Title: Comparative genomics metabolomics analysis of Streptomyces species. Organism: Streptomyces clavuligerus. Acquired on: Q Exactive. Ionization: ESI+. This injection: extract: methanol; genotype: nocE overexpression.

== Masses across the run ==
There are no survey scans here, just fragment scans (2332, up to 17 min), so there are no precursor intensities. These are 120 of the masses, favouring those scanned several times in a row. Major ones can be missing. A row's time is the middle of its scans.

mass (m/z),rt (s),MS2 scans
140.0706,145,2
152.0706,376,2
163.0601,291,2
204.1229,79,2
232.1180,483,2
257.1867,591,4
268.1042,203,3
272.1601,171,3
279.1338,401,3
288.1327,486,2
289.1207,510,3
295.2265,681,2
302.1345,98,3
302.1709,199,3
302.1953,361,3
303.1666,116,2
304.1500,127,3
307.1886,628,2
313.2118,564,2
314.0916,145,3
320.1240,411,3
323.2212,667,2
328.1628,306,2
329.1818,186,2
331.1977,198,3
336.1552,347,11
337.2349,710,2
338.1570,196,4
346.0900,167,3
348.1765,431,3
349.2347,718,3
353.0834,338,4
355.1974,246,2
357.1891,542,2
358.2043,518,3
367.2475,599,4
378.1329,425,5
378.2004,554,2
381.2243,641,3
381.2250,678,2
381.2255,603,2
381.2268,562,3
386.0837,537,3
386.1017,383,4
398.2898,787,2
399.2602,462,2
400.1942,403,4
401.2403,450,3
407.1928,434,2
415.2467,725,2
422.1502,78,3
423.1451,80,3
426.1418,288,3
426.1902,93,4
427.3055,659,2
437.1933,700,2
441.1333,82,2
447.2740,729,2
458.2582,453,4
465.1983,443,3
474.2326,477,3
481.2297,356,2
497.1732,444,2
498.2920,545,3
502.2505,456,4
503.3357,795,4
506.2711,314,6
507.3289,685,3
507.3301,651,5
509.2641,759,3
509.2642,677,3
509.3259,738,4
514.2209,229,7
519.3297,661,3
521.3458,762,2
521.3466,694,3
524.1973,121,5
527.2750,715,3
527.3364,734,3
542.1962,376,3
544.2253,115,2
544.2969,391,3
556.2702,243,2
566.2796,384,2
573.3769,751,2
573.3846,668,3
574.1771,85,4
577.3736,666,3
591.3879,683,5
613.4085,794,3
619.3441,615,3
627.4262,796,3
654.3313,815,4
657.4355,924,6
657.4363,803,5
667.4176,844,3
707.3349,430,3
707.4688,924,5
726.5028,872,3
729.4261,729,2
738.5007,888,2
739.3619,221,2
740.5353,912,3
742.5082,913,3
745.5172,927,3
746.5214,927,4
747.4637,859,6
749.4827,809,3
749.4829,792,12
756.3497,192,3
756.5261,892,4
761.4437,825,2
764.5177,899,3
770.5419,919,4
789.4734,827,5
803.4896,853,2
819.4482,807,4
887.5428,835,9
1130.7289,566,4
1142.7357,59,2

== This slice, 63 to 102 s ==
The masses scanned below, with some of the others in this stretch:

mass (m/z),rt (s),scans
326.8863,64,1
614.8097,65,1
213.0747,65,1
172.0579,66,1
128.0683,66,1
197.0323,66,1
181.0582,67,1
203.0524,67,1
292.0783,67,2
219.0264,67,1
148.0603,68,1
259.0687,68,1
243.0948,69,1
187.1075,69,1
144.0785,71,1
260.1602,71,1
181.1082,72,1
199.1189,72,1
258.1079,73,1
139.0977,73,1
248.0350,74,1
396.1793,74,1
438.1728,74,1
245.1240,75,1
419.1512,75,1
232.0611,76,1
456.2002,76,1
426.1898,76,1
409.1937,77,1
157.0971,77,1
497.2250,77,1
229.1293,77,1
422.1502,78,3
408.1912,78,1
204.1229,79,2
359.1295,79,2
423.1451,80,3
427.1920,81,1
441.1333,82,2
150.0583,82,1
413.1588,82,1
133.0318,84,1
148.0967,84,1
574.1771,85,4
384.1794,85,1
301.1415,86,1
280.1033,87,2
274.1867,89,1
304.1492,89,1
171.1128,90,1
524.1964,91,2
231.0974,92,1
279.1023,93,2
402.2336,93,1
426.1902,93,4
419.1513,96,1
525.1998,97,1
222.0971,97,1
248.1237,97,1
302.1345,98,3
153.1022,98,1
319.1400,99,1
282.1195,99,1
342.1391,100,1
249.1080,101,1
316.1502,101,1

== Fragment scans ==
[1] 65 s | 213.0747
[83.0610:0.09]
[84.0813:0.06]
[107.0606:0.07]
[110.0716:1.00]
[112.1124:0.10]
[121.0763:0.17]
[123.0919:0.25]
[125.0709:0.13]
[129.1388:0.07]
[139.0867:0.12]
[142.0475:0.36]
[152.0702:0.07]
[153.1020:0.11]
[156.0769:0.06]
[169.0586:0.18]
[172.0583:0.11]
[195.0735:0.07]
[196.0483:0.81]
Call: Precursor loses NH3 to 196.0483. By mass alone: 156.0769 C6H10N3O2+, 139.0867 C7H11N2O+, 121.0763 C7H9N2+, 110.0716 C5H8N3+, 107.0606 C6H7N2+. Possible markers: 110.0716 (histidine immonium).

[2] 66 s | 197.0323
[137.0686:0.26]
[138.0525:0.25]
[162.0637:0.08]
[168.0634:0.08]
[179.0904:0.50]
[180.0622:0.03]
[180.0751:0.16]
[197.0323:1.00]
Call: Ion formula probably C6H10KN2O3+. Another ion of the same compound would help confirm this.

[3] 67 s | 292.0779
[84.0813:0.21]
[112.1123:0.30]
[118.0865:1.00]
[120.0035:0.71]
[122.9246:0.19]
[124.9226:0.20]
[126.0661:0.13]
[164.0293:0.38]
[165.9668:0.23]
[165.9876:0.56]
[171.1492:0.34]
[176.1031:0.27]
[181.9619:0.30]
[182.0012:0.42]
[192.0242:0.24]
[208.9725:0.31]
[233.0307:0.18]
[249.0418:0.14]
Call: By mass alone: 126.0661 C5H8N3O+, 118.0865 C5H12NO2+, 84.0813 C5H10N+. Possible markers: 84.0813 (lysine or pipecolate immonium).

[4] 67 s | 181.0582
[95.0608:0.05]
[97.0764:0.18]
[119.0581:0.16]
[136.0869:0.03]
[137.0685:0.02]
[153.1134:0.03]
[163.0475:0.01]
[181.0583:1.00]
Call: [M+Na]+ of C6H10N2O3, probably 5-hydroxyectoine, CC1=NC(C(=O)O)C(O)CN1. Confidence 0.85. Class: Carboxylic acids and derivatives. Another ion of the same compound would help confirm this.
Assigned peaks: 181.0583 precursor; 163.0475 C6H8N2NaO2+ (H2O lost); 137.0685 C5H10N2NaO+ (CO2 lost); 119.0581 C5H8N2Na+ (CH2O3 lost); 97.0764 C5H9N2+ (CHNaO3 lost); 95.0608 C5H7N2+ (CH3NaO3 lost)

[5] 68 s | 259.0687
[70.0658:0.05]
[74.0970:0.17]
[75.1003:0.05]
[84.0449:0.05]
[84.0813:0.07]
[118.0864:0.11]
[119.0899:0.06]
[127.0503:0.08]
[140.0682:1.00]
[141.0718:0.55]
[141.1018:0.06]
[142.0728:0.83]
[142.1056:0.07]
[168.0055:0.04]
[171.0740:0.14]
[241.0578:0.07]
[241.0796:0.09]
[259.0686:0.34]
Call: By mass alone: 127.0503 C5H7N2O2+, 118.0864 C5H12NO2+, 84.0813 C5H10N+, 84.0449 C4H6NO+.

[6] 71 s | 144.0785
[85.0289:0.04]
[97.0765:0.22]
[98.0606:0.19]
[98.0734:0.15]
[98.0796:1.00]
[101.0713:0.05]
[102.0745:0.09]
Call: Precursor loses CH2O2 to 98.0734. By mass alone: 101.0713 C4H9N2O+, 98.0606 C5H8NO+, 97.0765 C5H9N2+.

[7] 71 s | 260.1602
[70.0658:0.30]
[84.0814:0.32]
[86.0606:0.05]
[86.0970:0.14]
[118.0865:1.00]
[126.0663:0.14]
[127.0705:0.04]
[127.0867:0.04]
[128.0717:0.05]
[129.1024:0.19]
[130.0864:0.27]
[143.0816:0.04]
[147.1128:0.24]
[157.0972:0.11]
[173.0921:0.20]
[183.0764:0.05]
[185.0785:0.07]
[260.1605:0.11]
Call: Likely formula C11H21N3O4 ([M+H]+, ion C11H22N3O4+). Confidence 0.73. Class: Carboxylic acids and derivatives.
Assigned peaks: 260.1605 precursor; 183.0764 C8H11N2O3+; 173.0921 C7H13N2O3+ (C4H9NO lost); 157.0972 C7H13N2O2+; 147.1128 C6H15N2O2+; 143.0816 C6H11N2O2+; 130.0864 C6H12NO2+; 129.1024 C6H13N2O+; 128.0717 C6H10NO2+; 127.0867 C6H11N2O+; 126.0663 C5H8N3O+; 118.0865 C5H12NO2+; 86.0970 C5H12N+; 86.0606 C4H8NO+; 84.0814 C5H10N+; 70.0658 C4H8N+
Ranked candidates for C11H21N3O4 [M+H]+: Hydroxyprolyl-Lysine, NCCCCC(NC(=O)C1CC(O)CN1)C(=O)O: 0.21; Ala-Ala-Val, CC(N)C(=O)NC(C)C(=O)NC(C(=O)O)C(C)C: 0.06; not listed: 0.73

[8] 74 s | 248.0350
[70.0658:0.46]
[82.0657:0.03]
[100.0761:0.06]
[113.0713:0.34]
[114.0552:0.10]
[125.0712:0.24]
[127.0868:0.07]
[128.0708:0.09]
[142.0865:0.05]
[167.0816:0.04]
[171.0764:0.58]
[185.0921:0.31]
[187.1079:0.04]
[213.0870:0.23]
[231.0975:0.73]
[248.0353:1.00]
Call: By mass alone: 128.0708 C6H10NO2+, 125.0712 C6H9N2O+, 114.0552 C5H8NO2+, 113.0713 C5H9N2O+, 100.0761 C5H10NO+.

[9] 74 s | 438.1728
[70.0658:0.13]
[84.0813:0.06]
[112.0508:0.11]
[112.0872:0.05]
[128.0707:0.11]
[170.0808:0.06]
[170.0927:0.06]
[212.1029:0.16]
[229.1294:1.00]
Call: By mass alone: 170.0927 C7H12N3O2+, 128.0707 C6H10NO2+, 112.0872 C5H10N3+, 112.0508 C4H6N3O+, 84.0813 C5H10N+.

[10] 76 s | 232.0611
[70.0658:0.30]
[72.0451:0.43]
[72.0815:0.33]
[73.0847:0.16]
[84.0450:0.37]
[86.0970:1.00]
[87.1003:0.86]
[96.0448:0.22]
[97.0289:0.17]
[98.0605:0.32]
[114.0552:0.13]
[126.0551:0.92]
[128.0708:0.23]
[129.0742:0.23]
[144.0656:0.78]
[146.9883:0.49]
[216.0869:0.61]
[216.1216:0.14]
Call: C7H15NO4S, seen as [M+Na]+; assigned to 3[N-Morpholino]propane sulfonic acid, O=S(=O)(O)CCCN1CCOCC1. A better scan would help confirm this. Confidence 0.90.
Assigned peaks: 144.0656 C6H10NO3+; 128.0708 C6H10NO2+; 126.0551 C6H8NO2+; 114.0552 C5H8NO2+; 98.0605 C5H8NO+; 97.0289 C5H5O2+; 96.0448 C5H6NO+; 86.0970 C5H12N+; 84.0450 C4H6NO+; 72.0815 C4H10N+; 72.0451 C3H6NO+; 70.0658 C4H8N+
Ranked candidates for C7H15NO4S [M+Na]+: 3[N-Morpholino]propane sulfonic acid, O=S(=O)(O)CCCN1CCOCC1: 0.90; not listed: 0.10

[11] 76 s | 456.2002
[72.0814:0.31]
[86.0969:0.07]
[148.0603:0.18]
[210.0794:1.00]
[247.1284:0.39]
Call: By mass alone: 148.0603 C5H10NO4+, 86.0969 C5H12N+.

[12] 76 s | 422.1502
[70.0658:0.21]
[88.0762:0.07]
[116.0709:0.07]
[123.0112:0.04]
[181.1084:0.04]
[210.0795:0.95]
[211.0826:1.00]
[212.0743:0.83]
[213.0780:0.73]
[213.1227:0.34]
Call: By mass alone: 116.0709 C5H10NO2+, 88.0762 C4H10NO+.

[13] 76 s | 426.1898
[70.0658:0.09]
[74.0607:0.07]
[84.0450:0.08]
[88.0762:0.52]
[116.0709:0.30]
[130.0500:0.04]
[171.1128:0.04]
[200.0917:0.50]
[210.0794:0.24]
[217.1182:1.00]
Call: By mass alone: 116.0709 C5H10NO2+, 88.0762 C4H10NO+, 84.0450 C4H6NO+.

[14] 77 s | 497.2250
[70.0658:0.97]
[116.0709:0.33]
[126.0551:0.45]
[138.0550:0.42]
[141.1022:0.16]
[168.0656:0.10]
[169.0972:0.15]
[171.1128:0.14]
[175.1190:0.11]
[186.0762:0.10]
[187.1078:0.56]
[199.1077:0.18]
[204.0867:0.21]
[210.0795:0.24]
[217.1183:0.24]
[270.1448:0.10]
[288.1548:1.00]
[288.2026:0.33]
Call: By mass alone: 171.1128 C8H15N2O2+, 169.0972 C8H13N2O2+, 168.0656 C8H10NO3+, 141.1022 C7H13N2O+, 138.0550 C7H8NO2+, 126.0551 C6H8NO2+, 116.0709 C5H10NO2+.

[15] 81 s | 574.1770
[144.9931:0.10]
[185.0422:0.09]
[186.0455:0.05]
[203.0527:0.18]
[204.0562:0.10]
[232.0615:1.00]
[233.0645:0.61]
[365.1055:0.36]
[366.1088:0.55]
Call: Tentative formulas, best first: C32H27F3N3O2S+, score 0.58. If right, neutral C32H26F3N3O2S, [M+H]+. Under C32H27F3N3O2S+: assigned ions: 203.0527 C12H11OS+, 185.0422 C12H9S+, 144.9931 C3H4F3OS+.

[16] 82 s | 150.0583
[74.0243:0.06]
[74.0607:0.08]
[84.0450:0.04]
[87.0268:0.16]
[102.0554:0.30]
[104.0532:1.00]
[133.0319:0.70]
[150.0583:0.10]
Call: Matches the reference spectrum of Methionine. Formula C5H11NO2S, ion [M+H]+, structure CSCCC(N)C(=O)O. (Organic acids and derivatives / Carboxylic acids and derivatives).
Assigned peaks: 150.0583 precursor; 133.0319 C5H9O2S+ (NH3 lost); 104.0532 C4H10NS+ (CH2O2 lost); 102.0554 C4H8NO2+ (CH4S lost); 87.0268 C4H7S+ (CH5NO2 lost); 84.0450 C4H6NO+; 74.0607 C3H8NO+ (C2H4OS lost); 74.0243 C2H4NO2+ (C3H8S lost)

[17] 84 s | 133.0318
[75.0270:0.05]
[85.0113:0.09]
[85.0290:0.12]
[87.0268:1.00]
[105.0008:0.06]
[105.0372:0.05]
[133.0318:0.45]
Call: Appears at about the same time as scan 16, and the two masses fit one molecule, C5H11NO2S, as [M+H]+ there and [M+H-NH3]+ here. The ion is then C5H9O2S+.
Assigned peaks: 133.0318 precursor; 105.0372 C4H9OS+ (CO lost); 105.0008 C3H5O2S+ (C2H4 lost); 87.0268 C4H7S+ (CH2O2 lost); 85.0290 C4H5O2+ (CH4S lost); 85.0113 C4H5S+ (CH4O2 lost); 75.0270 C3H7S+ (C2H2O2 lost)

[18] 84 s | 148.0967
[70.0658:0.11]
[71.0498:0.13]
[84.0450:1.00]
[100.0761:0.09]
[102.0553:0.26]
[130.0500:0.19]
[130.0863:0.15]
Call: Composition C6H14NO3+; not identified further. Confidence 1.00.
Assigned peaks: 130.0863 C6H12NO2+ (H2O lost); 102.0553 C4H8NO2+ (C2H6O lost); 100.0761 C5H10NO+ (CH4O2 lost); 84.0450 C4H6NO+; 71.0498 C4H7O+ (C2H7NO2 lost); 70.0658 C4H8N+ (C2H6O3 lost)

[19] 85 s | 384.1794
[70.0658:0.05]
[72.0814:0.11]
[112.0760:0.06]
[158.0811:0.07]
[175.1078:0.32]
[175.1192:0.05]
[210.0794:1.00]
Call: By mass alone: 158.0811 C7H12NO3+, 112.0760 C6H10NO+. Tentative formulas, best first: C14H30N3O7S+, score 0.10.

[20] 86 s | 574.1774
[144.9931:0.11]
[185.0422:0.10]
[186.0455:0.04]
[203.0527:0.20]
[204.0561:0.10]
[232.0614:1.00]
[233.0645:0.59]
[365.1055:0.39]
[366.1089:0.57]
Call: Tentative formulas, best first: C32H27F3N3O2S+, score 0.48.

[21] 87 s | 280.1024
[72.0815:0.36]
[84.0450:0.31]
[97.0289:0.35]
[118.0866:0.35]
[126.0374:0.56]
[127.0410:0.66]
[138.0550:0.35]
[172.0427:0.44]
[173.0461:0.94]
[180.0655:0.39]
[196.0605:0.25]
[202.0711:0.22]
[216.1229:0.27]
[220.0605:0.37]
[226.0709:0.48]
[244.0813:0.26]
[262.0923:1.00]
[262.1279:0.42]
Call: Precursor loses H2O to 262.0923, 2 H2O to 244.0813, 3 H2O to 226.0709. By mass alone: 118.0866 C5H12NO2+, 97.0289 C5H5O2+, 84.0450 C4H6NO+. Possible markers: 84.0450 (glutamate or glutamine fragment).

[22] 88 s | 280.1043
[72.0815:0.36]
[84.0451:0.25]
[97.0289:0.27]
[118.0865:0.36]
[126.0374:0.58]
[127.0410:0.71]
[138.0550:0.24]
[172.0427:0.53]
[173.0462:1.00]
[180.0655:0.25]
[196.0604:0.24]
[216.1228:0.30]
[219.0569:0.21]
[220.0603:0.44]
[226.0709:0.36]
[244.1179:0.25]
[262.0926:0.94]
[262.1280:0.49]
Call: By mass alone: 138.0550 C7H8NO2+, 118.0865 C5H12NO2+, 97.0289 C5H5O2+.

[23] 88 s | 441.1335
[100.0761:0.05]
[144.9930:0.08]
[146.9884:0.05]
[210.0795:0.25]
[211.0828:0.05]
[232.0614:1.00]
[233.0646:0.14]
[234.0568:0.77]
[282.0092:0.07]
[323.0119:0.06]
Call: Ion formula probably C14H30N2NaO8S2+. Confidence 0.86. Class: Oxazinanes.
Assigned peaks: 210.0795 C7H16NO4S+; 144.9930 C3H6NaO3S+; 100.0761 C5H10NO+

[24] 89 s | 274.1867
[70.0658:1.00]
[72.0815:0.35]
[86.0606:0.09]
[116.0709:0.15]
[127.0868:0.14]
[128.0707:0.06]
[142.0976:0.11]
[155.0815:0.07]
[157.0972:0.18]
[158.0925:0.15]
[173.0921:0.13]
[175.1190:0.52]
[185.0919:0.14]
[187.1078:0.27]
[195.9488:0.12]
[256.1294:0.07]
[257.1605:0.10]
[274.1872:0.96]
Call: Likely formula C11H23N5O3 ([M+H]+, ion C11H24N5O3+). Confidence 0.91. Class: Carboxylic acids and derivatives.
Assigned peaks: 274.1872 precursor; 257.1605 C11H21N4O3+ (NH3 lost); 187.1078 C8H15N2O3+ (C3H9N3 lost); 185.0919 C8H13N2O3+ (C3H11N3 lost); 175.1190 C6H15N4O2+ (C5H9NO lost); 173.0921 C7H13N2O3+; 158.0925 C6H12N3O2+; 157.0972 C7H13N2O2+; 155.0815 C7H11N2O2+; 142.0976 C6H12N3O+; 128.0707 C6H10NO2+; 127.0868 C6H11N2O+; 116.0709 C5H10NO2+; 86.0606 C4H8NO+; 72.0815 C4H10N+; 70.0658 C4H8N+

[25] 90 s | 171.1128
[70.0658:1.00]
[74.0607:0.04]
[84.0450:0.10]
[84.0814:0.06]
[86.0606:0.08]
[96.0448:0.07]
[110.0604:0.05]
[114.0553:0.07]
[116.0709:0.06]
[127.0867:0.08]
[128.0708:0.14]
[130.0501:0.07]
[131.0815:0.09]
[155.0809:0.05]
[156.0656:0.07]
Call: Composition C8H15N2O2+; not identified further. Confidence 0.98.
Assigned peaks: 155.0809 C7H11N2O2+ (CH4 lost); 131.0815 C5H11N2O2+ (C3H4 lost); 128.0708 C6H10NO2+ (C2H5N lost); 127.0867 C6H11N2O+ (C2H4O lost); 116.0709 C5H10NO2+ (C3H5N lost); 114.0553 C5H8NO2+ (C3H7N lost); 110.0604 C6H8NO+ (C2H7NO lost); 96.0448 C5H6NO+ (C3H9NO lost); 86.0606 C4H8NO+ (C4H7NO lost); 84.0814 C5H10N+ (C3H5NO2 lost); 84.0450 C4H6NO+ (C4H9NO lost); 74.0607 C3H8NO+ (C5H7NO lost); 70.0658 C4H8N+

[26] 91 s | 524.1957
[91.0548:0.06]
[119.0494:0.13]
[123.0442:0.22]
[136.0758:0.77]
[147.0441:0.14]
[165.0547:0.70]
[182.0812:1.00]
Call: By mass alone: 136.0758 C8H10NO+, 123.0442 C7H7O2+, 91.0548 C7H7+. Possible markers: 136.0758 (tyrosine immonium).

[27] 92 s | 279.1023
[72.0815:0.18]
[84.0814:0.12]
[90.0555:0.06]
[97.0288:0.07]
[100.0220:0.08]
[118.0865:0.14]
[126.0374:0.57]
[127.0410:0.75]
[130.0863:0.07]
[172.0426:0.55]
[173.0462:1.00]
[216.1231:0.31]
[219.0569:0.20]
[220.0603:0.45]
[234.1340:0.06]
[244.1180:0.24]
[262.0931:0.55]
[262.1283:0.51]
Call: By mass alone: 130.0863 C6H12NO2+, 118.0865 C5H12NO2+, 97.0288 C5H5O2+, 90.0555 C3H8NO2+, 84.0814 C5H10N+.

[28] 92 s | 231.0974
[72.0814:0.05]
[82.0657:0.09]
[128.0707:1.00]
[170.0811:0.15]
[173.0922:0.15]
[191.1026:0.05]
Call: Composition C9H15N2O5+; not identified further. Confidence 0.99. Class: Carboxylic acids and derivatives.
Assigned peaks: 173.0922 C7H13N2O3+ (C2H2O2 lost); 170.0811 C8H12NO3+ (CH3NO2 lost); 128.0707 C6H10NO2+; 82.0657 C5H8N+; 72.0814 C4H10N+

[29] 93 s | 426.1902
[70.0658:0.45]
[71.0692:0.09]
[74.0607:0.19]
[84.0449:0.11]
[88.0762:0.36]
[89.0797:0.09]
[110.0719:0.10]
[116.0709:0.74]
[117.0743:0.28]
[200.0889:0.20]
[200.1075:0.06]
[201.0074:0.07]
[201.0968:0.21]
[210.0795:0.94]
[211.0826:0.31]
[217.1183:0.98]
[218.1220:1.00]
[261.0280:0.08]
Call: By mass alone: 116.0709 C5H10NO2+, 110.0719 C5H8N3+, 88.0762 C4H10NO+, 84.0449 C4H6NO+.

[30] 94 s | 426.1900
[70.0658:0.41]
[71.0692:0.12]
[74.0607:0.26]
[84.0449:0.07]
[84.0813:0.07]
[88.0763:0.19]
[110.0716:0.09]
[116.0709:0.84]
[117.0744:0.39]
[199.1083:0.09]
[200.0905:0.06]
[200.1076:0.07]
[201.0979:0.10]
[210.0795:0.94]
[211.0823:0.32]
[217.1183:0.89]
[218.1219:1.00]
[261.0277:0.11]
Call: By mass alone: 116.0709 C5H10NO2+, 110.0716 C5H8N3+, 88.0763 C4H10NO+, 84.0813 C5H10N+, 84.0449 C4H6NO+.

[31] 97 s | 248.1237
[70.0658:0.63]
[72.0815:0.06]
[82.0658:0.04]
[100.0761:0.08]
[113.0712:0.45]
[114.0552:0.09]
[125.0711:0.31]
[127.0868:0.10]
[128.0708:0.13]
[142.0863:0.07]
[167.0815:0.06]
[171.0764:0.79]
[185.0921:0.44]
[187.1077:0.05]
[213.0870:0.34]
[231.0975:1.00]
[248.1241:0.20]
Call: Tentatively CC(NC(CCCNC(N)=O)C(=O)O)C(=O)O or a related isomer (C9H17N3O5, [M+H]+). Confidence 0.59. Class: Carboxylic acids and derivatives.
Assigned peaks: 248.1241 precursor; 231.0975 C9H15N2O5+ (NH3 lost); 213.0870 C9H13N2O4+ (H2O + NH3 lost); 187.1077 C8H15N2O3+ (CH3NO2 lost); 185.0921 C8H13N2O3+ (CH5NO2 lost); 171.0764 C7H11N2O3+ (C2H7NO2 lost); 167.0815 C8H11N2O2+; 142.0863 C7H12NO2+; 128.0708 C6H10NO2+; 127.0868 C6H11N2O+; 125.0711 C6H9N2O+; 114.0552 C5H8NO2+; 113.0712 C5H9N2O+; 100.0761 C5H10NO+; 82.0658 C5H8N+; 72.0815 C4H10N+; 70.0658 C4H8N+

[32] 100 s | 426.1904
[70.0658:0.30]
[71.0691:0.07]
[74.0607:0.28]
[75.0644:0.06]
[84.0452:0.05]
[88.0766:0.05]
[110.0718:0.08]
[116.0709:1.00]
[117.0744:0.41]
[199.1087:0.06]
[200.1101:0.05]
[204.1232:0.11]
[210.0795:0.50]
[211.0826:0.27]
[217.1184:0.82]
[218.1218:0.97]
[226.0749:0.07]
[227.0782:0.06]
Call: By mass alone: 116.0709 C5H10NO2+, 110.0718 C5H8N3+.

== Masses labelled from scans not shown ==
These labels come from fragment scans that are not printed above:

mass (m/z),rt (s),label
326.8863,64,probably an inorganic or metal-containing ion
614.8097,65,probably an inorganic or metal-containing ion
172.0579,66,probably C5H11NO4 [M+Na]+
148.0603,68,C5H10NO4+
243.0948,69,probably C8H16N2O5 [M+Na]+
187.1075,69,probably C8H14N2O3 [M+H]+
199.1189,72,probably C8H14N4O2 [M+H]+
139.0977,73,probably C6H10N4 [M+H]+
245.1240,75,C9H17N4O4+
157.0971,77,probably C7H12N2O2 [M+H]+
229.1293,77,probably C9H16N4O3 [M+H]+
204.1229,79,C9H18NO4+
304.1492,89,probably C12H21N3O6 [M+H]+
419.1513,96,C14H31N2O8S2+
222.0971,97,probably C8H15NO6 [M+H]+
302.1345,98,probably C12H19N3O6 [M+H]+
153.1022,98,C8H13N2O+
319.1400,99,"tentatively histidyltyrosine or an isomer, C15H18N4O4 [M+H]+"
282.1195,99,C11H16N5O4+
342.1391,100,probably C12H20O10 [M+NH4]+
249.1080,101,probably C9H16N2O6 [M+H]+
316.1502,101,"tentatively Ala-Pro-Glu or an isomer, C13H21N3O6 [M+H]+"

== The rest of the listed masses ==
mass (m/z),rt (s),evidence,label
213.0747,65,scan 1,unknown
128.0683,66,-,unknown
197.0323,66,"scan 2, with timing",probably [M+K]+ of the molecule that gives 181.0582 (likely 5-hydroxyectoine)
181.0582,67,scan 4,"likely 5-hydroxyectoine, C6H10N2O3 [M+Na]+"
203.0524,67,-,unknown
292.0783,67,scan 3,unknown
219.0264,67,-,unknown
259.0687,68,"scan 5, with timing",probably [M+K]+ of the molecule that gives 243.0948 (C8H16N2O5)
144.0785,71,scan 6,unknown
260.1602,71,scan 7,probably C11H21N3O4 [M+H]+
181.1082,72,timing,probably [M+H-H2O]+ of the molecule that gives 199.1189 (C8H14N4O2)
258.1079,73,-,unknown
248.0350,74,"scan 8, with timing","probably [M+K]+ of the molecule that gives 232.0611 (likely 3[N-Morpholino]propane sulfonic acid), usually a lab contaminant"
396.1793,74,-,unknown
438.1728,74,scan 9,unknown
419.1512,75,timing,"probably [2M+H]+ of the molecule that gives 232.0611 (likely 3[N-Morpholino]propane sulfonic acid), usually a lab contaminant"
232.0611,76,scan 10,"likely 3[N-Morpholino]propane sulfonic acid, C7H15NO4S [M+Na]+, usually a lab contaminant"
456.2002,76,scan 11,unknown
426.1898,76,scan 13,unknown
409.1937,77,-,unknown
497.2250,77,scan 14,unknown
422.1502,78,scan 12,unknown
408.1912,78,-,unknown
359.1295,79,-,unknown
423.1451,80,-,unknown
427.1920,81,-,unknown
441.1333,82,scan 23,tentatively C14H30N2NaO8S2+
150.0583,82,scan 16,"putatively Methionine, C5H11NO2S [M+H]+"
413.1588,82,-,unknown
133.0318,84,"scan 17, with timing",probably [M+H-NH3]+ of the molecule that gives 150.0583 (putatively Methionine)
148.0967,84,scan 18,C6H14NO3+
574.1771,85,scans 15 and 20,unknown
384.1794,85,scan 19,unknown
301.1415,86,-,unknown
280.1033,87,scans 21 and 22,unknown
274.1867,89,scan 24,probably C11H23N5O3 [M+H]+
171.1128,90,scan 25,C8H15N2O2+
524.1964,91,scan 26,unknown
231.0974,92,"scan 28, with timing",probably [M+H-NH3]+ of the molecule that gives 248.1237 (tentatively CC(NC(CCCNC(N)=O)C(=O)O)C(=O)O or an isomer)
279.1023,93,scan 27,unknown
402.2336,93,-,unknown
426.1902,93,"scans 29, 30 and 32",unknown
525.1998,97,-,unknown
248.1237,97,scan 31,"tentatively CC(NC(CCCNC(N)=O)C(=O)O)C(=O)O or an isomer, C9H17N3O5 [M+H]+"

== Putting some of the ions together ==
- At 67 s, 2 masses probably come from one molecule, likely 5-hydroxyectoine (C6H10N2O3): 181.0582 [M+Na]+ and 197.0323 [M+K]+.
- At 69 s, 2 masses probably come from one molecule, C8H16N2O5: 243.0948 [M+Na]+ and 259.0687 [M+K]+.
- At 72 s, 2 masses probably come from one molecule, C8H14N4O2: 199.1189 [M+H]+ and 181.1082 [M+H-H2O]+.
- At 76 s, 3 masses probably come from one molecule, likely 3[N-Morpholino]propane sulfonic acid (C7H15NO4S), usually a lab contaminant: 232.0611 [M+Na]+, 248.0350 [M+K]+ and 419.1512 [2M+H]+.
- At 82 s, 2 masses probably come from one molecule, putatively Methionine (C5H11NO2S): 150.0583 [M+H]+ and 133.0318 [M+H-NH3]+.
- At 97 s, 2 masses probably come from one molecule, tentatively CC(NC(CCCNC(N)=O)C(=O)O)C(=O)O or an isomer (C9H17N3O5): 248.1237 [M+H]+ and 231.0974 [M+H-NH3]+.